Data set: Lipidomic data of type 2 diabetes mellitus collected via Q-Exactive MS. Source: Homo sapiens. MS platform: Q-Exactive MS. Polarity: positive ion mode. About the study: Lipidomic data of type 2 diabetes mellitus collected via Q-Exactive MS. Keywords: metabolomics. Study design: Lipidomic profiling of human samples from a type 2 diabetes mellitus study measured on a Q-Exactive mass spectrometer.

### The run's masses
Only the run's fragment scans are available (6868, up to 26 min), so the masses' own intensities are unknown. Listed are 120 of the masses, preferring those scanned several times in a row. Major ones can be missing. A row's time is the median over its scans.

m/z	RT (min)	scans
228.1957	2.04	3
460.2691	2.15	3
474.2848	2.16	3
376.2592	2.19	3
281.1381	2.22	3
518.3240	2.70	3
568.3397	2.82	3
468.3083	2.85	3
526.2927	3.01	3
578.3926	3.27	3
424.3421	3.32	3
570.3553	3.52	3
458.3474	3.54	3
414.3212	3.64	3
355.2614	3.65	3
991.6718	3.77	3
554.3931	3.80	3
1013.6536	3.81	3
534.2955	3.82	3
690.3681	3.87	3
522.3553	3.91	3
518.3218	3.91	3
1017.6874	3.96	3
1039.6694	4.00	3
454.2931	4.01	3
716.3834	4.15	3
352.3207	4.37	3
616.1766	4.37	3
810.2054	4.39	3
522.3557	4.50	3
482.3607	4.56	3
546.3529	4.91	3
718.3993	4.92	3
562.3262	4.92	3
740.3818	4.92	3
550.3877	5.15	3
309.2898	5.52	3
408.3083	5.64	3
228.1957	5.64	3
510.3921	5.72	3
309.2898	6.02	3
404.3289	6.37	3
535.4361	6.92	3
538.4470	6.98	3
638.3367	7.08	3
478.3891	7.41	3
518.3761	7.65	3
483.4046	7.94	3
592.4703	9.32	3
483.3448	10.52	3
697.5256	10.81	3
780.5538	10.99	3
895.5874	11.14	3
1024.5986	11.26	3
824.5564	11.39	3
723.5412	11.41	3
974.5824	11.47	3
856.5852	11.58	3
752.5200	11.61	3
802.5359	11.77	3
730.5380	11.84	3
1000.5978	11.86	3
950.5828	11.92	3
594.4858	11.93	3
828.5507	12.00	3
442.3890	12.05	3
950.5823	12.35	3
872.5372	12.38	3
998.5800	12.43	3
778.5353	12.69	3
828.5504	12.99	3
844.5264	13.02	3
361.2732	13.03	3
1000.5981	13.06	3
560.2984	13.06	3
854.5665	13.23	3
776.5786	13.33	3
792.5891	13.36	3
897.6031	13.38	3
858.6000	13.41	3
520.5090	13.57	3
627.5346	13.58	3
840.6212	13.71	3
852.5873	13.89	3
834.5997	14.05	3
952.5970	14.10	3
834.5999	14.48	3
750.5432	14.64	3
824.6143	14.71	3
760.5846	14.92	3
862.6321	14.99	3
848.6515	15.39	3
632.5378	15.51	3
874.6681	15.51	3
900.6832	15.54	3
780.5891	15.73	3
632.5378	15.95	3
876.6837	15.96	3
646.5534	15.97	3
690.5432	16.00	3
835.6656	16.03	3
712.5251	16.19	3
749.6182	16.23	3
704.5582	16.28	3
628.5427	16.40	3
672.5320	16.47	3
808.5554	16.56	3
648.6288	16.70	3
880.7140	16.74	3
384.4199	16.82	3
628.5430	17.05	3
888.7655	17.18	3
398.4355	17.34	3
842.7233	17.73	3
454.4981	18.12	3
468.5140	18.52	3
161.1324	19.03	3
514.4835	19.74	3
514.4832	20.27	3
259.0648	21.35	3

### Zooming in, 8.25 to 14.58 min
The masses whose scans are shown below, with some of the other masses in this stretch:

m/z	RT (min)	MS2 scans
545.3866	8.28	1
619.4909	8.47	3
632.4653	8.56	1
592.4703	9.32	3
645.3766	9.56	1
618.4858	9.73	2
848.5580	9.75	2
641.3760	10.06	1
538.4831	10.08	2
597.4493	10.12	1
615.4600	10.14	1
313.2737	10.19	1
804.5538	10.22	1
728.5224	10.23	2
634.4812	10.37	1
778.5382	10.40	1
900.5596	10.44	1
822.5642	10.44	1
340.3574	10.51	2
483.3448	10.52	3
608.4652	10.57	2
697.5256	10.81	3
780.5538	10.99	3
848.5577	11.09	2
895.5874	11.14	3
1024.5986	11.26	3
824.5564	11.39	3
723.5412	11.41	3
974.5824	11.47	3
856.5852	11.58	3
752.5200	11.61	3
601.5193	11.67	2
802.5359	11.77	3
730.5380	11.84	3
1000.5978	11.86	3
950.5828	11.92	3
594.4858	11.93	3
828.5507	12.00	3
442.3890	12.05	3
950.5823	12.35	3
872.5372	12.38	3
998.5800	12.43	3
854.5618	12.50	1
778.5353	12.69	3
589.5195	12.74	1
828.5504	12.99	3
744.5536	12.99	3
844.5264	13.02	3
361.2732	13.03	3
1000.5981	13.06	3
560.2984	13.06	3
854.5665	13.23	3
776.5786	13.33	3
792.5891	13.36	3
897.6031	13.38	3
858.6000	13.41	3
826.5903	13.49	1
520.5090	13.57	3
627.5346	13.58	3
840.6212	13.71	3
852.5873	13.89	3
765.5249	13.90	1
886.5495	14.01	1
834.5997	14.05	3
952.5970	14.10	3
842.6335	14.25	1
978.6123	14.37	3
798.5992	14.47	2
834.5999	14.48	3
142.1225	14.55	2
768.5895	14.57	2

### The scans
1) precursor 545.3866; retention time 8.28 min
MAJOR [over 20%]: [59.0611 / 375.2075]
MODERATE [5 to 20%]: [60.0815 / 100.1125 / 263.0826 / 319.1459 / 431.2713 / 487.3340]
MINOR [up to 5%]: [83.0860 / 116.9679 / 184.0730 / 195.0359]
Small ions: 100.1125 C6H14N+, 60.0815 C3H10N+.

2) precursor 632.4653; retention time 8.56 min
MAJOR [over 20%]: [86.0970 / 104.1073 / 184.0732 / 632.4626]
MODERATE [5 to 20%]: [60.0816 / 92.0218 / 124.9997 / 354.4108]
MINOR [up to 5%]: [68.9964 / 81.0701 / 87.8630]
Small ions: 104.1073 C5H14NO+, 86.0970 C5H12N+. Often a marker: 104.1073 (choline); isomers are possible.

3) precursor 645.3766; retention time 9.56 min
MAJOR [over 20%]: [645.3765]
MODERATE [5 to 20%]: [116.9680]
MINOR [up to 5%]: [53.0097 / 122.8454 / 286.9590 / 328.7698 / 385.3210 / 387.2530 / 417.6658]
The ion is C35H58KO8+. Another ion of the same compound would help confirm this.

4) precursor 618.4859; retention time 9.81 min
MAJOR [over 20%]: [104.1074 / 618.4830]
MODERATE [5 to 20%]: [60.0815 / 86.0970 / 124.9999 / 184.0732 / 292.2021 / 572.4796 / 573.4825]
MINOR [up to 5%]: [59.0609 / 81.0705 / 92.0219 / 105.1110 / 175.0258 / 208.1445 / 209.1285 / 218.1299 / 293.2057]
The ion is C34H69NO6P+. Estimated probability 0.91. Likely class: Glycerophospholipids.
Peak assignments: 60.0815 = C3H10N+; 86.0970 = C5H12N+; 104.1074 = C5H14NO+; 124.9999 = C2H6O4P+; 184.0732 = C5H15NO4P+; 618.4830 = C34H69NO6P+ precursor

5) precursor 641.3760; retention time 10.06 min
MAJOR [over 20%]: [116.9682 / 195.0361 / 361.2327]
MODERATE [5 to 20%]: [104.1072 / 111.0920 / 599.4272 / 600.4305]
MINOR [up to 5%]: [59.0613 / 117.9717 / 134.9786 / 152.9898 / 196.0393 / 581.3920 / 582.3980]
Small ions: 111.0920 C6H11N2+, 104.1072 C5H14NO+.

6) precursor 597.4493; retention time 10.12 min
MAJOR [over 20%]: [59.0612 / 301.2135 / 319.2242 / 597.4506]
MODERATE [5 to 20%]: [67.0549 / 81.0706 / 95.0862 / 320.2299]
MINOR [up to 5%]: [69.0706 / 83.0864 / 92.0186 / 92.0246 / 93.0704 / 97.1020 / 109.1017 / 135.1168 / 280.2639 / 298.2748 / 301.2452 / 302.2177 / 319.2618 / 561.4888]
Tentative composition C36H62NaO5+. Another ion of the same compound would help confirm this.

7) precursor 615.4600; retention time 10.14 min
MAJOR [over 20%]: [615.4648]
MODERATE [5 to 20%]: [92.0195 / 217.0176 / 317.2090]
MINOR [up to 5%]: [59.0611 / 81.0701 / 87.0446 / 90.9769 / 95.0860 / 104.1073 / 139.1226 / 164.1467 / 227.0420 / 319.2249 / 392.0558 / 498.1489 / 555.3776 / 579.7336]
Small ions: 104.1073 C5H14NO+, 95.0860 C7H11+, 87.0446 C4H7O2+, 81.0701 C6H9+, 59.0611 C2H7N2+. Often a marker: 104.1073 (choline); isomers are possible.

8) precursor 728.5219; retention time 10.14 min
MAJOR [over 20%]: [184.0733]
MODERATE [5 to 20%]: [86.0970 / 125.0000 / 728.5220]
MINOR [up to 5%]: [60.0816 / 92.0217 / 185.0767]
Level 3: PC 32:3 | C40H74NO8P | [M+H]+.
Peak assignments: 86.0970 = C5H12N+; 125.0000 = C2H6O4P+; 184.0733 = C5H15NO4P+; 728.5220 = C40H75NO8P+ precursor

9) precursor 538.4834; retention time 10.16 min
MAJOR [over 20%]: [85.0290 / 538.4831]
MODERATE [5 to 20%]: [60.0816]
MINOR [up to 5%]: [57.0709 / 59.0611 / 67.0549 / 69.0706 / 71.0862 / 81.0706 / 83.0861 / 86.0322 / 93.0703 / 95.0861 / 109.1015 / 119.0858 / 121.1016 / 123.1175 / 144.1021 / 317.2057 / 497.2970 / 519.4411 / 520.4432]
The ion is C33H64NO4+. Estimated probability 0.98. Likely class: Fatty Acyls.
Peak assignments: 60.0816 = C3H10N+; 69.0706 = C5H9+; 81.0706 = C6H9+; 85.0290 = C4H5O2+; 93.0703 = C7H9+; 538.4831 = C33H64NO4+ precursor

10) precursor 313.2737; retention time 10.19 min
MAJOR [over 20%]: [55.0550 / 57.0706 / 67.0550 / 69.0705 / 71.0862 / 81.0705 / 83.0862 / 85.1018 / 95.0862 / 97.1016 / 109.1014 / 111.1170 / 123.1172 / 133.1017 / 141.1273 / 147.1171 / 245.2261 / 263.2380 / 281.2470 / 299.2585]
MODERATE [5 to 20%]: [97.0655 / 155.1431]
The ion is C19H37O3+. Estimated probability 1.00.
Peak assignments: 55.0550 = C4H7+; 57.0706 = C4H9+; 67.0550 = C5H7+; 69.0705 = C5H9+; 71.0862 = C5H11+; 81.0705 = C6H9+; 83.0862 = C6H11+; 85.1018 = C6H13+; 95.0862 = C7H11+; 97.0655 = C6H9O+; 97.1016 = C7H13+; 109.1014 = C8H13+; 111.1170 = C8H15+; 123.1172 = C9H15+ (loss of C10H22O3); 133.1017 = C10H13+; 141.1273 = C9H17O+ (loss of C10H20O2); 147.1171 = C11H15+; 155.1431 = C10H19O+ (loss of C9H18O2); 263.2380 = C18H31O+; 299.2585 = C18H35O3+ (loss of CH2)

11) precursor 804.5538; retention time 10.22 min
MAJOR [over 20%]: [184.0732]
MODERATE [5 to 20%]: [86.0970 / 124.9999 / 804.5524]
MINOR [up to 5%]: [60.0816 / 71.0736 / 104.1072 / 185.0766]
PC 38:7, C46H78NO8P, [M+H]+; phosphatidylcholine by its class-specific fragments. Sum composition; the individual chains are not resolved.
Peak assignments: 86.0970 = C5H12N+; 124.9999 = C2H6O4P+; 184.0732 = C5H15NO4P+; 804.5524 = C46H79NO8P+ precursor

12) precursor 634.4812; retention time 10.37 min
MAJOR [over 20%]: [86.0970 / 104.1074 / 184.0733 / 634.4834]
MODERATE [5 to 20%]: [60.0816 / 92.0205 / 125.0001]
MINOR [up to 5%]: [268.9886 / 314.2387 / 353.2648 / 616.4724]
Likely formula C34H68NO7P ([M+H]+, ion C34H69NO7P+). Estimated probability 0.98.
Peak assignments: 60.0816 = C3H10N+; 86.0970 = C5H12N+; 104.1074 = C5H14NO+; 125.0001 = C2H6O4P+; 184.0733 = C5H15NO4P+; 616.4724 = C34H67NO6P+ (loss of H2O); 634.4834 = C34H69NO7P+ precursor

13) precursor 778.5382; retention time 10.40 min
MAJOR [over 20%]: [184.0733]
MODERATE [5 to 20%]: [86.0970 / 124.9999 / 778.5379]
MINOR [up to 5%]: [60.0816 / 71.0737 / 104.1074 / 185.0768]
Level 3: PC 36:6 | C44H76NO8P | [M+H]+. Only the total of carbons and double bonds is known.
Peak assignments: 86.0970 = C5H12N+; 124.9999 = C2H6O4P+; 184.0733 = C5H15NO4P+; 778.5379 = C44H77NO8P+ precursor

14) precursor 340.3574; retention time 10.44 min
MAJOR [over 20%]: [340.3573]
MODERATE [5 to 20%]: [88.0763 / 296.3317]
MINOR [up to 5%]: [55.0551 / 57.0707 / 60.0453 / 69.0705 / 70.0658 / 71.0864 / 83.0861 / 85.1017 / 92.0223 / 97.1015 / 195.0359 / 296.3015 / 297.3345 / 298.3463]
The ion is C22H46NO+. Estimated probability 1.00.
Peak assignments: 55.0551 = C4H7+; 57.0707 = C4H9+; 60.0453 = C2H6NO+; 69.0705 = C5H9+; 70.0658 = C4H8N+; 71.0864 = C5H11+; 83.0861 = C6H11+; 85.1017 = C6H13+; 88.0763 = C4H10NO+; 97.1015 = C7H13+; 296.3317 = C20H42N+ (loss of C2H4O); 340.3573 = C22H46NO+ precursor
Ranked candidates for C22H45NO [M+H]+: N-icosylacetamide, CCCCCCCCCCCCCCCCCCCCNC(C)=O, p=0.07; 4-octadecylmorpholine, CCCCCCCCCCCCCCCCCCN1CCOCC1, p=0.05; none of these, p=0.88

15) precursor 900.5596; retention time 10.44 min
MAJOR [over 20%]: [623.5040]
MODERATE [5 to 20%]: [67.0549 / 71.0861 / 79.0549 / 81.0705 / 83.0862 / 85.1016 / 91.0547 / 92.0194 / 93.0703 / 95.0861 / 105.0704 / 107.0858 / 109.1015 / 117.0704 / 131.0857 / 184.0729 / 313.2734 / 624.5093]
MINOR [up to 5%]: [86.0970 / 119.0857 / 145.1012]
Lipid: PI 38:6 (C47H79O13P, [M+NH4]+).
Peak assignments: 67.0549 = C5H7+; 71.0861 = C5H11+; 79.0549 = C6H7+; 81.0705 = C6H9+; 83.0862 = C6H11+; 85.1016 = C6H13+; 91.0547 = C7H7+; 93.0703 = C7H9+; 95.0861 = C7H11+; 105.0704 = C8H9+; 107.0858 = C8H11+; 109.1015 = C8H13+; 117.0704 = C9H9+; 119.0857 = C9H11+; 131.0857 = C10H11+

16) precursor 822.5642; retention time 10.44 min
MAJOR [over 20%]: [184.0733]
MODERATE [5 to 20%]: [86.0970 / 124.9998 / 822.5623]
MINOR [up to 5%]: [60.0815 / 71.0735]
Likely formula C46H80NO9P ([M+H]+, ion C46H81NO9P+). Estimated probability 0.91. Likely class: Glycerophospholipids.
Peak assignments: 86.0970 = C5H12N+; 124.9998 = C2H6O4P+; 184.0733 = C5H15NO4P+; 822.5623 = C46H81NO9P+ precursor

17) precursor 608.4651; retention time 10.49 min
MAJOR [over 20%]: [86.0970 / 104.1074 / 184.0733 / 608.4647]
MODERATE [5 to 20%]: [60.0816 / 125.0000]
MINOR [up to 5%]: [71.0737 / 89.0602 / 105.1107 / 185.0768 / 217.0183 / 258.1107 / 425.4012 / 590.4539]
LPC 24:0, C32H66NO7P, [M+H]+; lysophosphatidylcholine by its class-specific fragments.
Peak assignments: 60.0816 = C3H10N+; 86.0970 = C5H12N+; 104.1074 = C5H14NO+; 125.0000 = C2H6O4P+; 184.0733 = C5H15NO4P+; 608.4647 = C32H67NO7P+ precursor

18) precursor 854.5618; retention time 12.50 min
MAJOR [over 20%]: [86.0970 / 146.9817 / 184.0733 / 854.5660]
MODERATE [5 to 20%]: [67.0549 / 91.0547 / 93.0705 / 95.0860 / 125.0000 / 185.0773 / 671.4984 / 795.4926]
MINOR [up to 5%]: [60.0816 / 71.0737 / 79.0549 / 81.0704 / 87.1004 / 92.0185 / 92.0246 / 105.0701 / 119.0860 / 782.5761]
Small ions: 95.0860 C7H11+, 93.0705 C7H9+, 91.0547 C7H7+, 86.0970 C5H12N+, 67.0549 C5H7+.

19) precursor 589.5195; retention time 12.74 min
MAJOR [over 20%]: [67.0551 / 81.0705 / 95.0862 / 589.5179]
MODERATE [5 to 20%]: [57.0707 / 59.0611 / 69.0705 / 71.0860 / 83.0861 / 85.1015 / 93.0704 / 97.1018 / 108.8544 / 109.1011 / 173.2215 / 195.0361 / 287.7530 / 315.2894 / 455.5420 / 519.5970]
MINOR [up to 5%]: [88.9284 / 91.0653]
Likely formula C38H70O5 ([M+H-H2O]+, ion C38H69O4+). Estimated probability 0.86.
Peak assignments: 57.0707 = C4H9+; 67.0551 = C5H7+; 69.0705 = C5H9+; 71.0860 = C5H11+; 81.0705 = C6H9+; 83.0861 = C6H11+; 85.1015 = C6H13+; 93.0704 = C7H9+; 95.0862 = C7H11+; 97.1018 = C7H13+; 109.1011 = C8H13+; 315.2894 = C19H39O3+; 589.5179 = C38H69O4+ precursor

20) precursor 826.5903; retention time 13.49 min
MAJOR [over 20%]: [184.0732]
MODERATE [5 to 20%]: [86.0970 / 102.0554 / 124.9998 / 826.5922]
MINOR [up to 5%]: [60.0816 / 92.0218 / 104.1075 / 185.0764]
Small ions: 102.0554 C4H8NO2+, 86.0970 C5H12N+.

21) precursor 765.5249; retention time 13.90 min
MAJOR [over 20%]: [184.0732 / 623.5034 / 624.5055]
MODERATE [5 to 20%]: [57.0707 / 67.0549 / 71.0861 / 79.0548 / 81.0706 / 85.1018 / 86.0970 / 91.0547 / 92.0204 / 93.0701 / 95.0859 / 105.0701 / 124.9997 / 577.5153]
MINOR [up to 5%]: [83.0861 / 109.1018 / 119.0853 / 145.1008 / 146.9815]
The ion is C43H75NO8P+. Estimated probability 0.95. Likely class: Glycerophospholipids. What was isolated is the M+1 isotope of that ion.

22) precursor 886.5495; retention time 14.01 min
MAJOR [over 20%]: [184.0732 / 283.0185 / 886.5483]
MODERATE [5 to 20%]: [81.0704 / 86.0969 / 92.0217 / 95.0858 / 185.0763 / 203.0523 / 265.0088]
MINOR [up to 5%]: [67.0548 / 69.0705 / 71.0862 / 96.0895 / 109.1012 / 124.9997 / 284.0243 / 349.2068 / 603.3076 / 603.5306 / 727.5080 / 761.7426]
Small ions: 95.0858 C7H11+, 86.0969 C5H12N+, 81.0704 C6H9+.

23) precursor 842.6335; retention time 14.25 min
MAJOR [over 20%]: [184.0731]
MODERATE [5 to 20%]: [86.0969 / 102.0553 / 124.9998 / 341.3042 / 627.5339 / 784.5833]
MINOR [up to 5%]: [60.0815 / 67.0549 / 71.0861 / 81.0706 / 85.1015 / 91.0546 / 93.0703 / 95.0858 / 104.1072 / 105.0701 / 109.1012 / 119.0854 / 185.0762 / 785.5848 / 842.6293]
Small ions: 102.0553 C4H8NO2+, 86.0969 C5H12N+.

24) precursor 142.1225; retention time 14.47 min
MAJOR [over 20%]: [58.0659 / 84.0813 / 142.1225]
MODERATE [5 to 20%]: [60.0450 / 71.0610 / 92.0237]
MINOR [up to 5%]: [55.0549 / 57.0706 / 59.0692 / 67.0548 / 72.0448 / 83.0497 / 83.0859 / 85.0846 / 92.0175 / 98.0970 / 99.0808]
Likely formula C8H15NO ([M+H]+, ion C8H16NO+). Estimated probability 0.72.
Peak assignments: 58.0659 = C3H8N+ (loss of C5H8O); 60.0450 = C2H6NO+ (loss of C6H10); 83.0497 = C5H7O+ (loss of C3H9N); 84.0813 = C5H10N+ (loss of C3H6O); 142.1225 = C8H16NO+ precursor

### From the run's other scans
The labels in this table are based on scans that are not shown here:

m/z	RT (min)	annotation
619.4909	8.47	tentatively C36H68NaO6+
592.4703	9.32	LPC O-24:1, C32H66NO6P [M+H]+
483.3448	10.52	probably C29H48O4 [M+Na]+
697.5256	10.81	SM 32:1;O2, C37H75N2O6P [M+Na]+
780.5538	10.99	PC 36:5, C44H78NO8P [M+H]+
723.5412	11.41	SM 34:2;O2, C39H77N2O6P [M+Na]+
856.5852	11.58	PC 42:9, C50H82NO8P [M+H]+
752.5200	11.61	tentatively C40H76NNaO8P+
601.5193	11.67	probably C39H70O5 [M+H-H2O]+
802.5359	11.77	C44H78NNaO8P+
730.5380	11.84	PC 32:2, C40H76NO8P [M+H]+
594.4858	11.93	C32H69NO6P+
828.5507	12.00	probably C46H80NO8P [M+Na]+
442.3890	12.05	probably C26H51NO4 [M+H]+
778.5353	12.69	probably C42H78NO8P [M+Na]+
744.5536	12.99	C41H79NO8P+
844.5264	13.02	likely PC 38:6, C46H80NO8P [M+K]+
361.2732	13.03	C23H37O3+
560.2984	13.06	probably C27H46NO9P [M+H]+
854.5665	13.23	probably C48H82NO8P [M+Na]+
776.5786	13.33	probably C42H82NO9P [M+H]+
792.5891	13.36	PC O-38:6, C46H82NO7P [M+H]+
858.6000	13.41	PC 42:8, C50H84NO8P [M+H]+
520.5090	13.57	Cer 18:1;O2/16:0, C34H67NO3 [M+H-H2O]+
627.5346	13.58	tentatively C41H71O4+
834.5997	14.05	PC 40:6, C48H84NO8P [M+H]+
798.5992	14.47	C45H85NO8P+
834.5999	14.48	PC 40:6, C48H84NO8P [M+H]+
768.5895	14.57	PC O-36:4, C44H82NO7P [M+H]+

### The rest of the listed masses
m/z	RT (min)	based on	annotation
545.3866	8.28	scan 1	unknown
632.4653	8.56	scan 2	unknown
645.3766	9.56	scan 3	probably C35H58KO8+
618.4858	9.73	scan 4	C34H69NO6P+
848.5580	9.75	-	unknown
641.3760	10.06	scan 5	unknown
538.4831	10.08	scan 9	C33H64NO4+
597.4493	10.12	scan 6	tentatively C36H62NaO5+
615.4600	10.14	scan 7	unknown
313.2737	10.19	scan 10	C19H37O3+
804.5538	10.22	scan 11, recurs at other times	PC 38:7, C46H78NO8P [M+H]+ (perhaps background, or a peak's tail)
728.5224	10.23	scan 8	PC 32:3, C40H74NO8P [M+H]+
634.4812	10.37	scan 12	probably C34H68NO7P [M+H]+
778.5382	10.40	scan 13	PC 36:6, C44H76NO8P [M+H]+
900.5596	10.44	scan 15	PI 38:6, C47H79O13P [M+NH4]+
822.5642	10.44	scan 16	probably C46H80NO9P [M+H]+
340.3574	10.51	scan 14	C22H46NO+
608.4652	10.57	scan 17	LPC 24:0, C32H66NO7P [M+H]+
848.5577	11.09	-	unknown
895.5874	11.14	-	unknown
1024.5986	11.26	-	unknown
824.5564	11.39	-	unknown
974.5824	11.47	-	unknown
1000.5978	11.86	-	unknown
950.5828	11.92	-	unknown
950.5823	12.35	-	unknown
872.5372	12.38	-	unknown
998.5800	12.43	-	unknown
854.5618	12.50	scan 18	unknown
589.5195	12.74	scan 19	probably C38H70O5 [M+H-H2O]+
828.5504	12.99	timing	probably [M+Na]+ of the molecule that gives 844.5264 (likely PC 38:6)
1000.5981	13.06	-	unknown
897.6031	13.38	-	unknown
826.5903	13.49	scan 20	unknown
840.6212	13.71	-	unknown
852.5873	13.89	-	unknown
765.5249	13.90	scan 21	perhaps an isotope peak of C43H75NO8P+
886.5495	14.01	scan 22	unknown
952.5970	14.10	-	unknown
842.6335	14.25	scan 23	unknown
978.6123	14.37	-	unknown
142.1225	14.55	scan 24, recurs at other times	probably C8H15NO [M+H]+ (perhaps background, or a peak's tail)

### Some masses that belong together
- At 13.02 min, 2 masses probably come from one molecule, likely PC 38:6 (C46H80NO8P): 844.5264 [M+K]+ and 828.5504 [M+Na]+.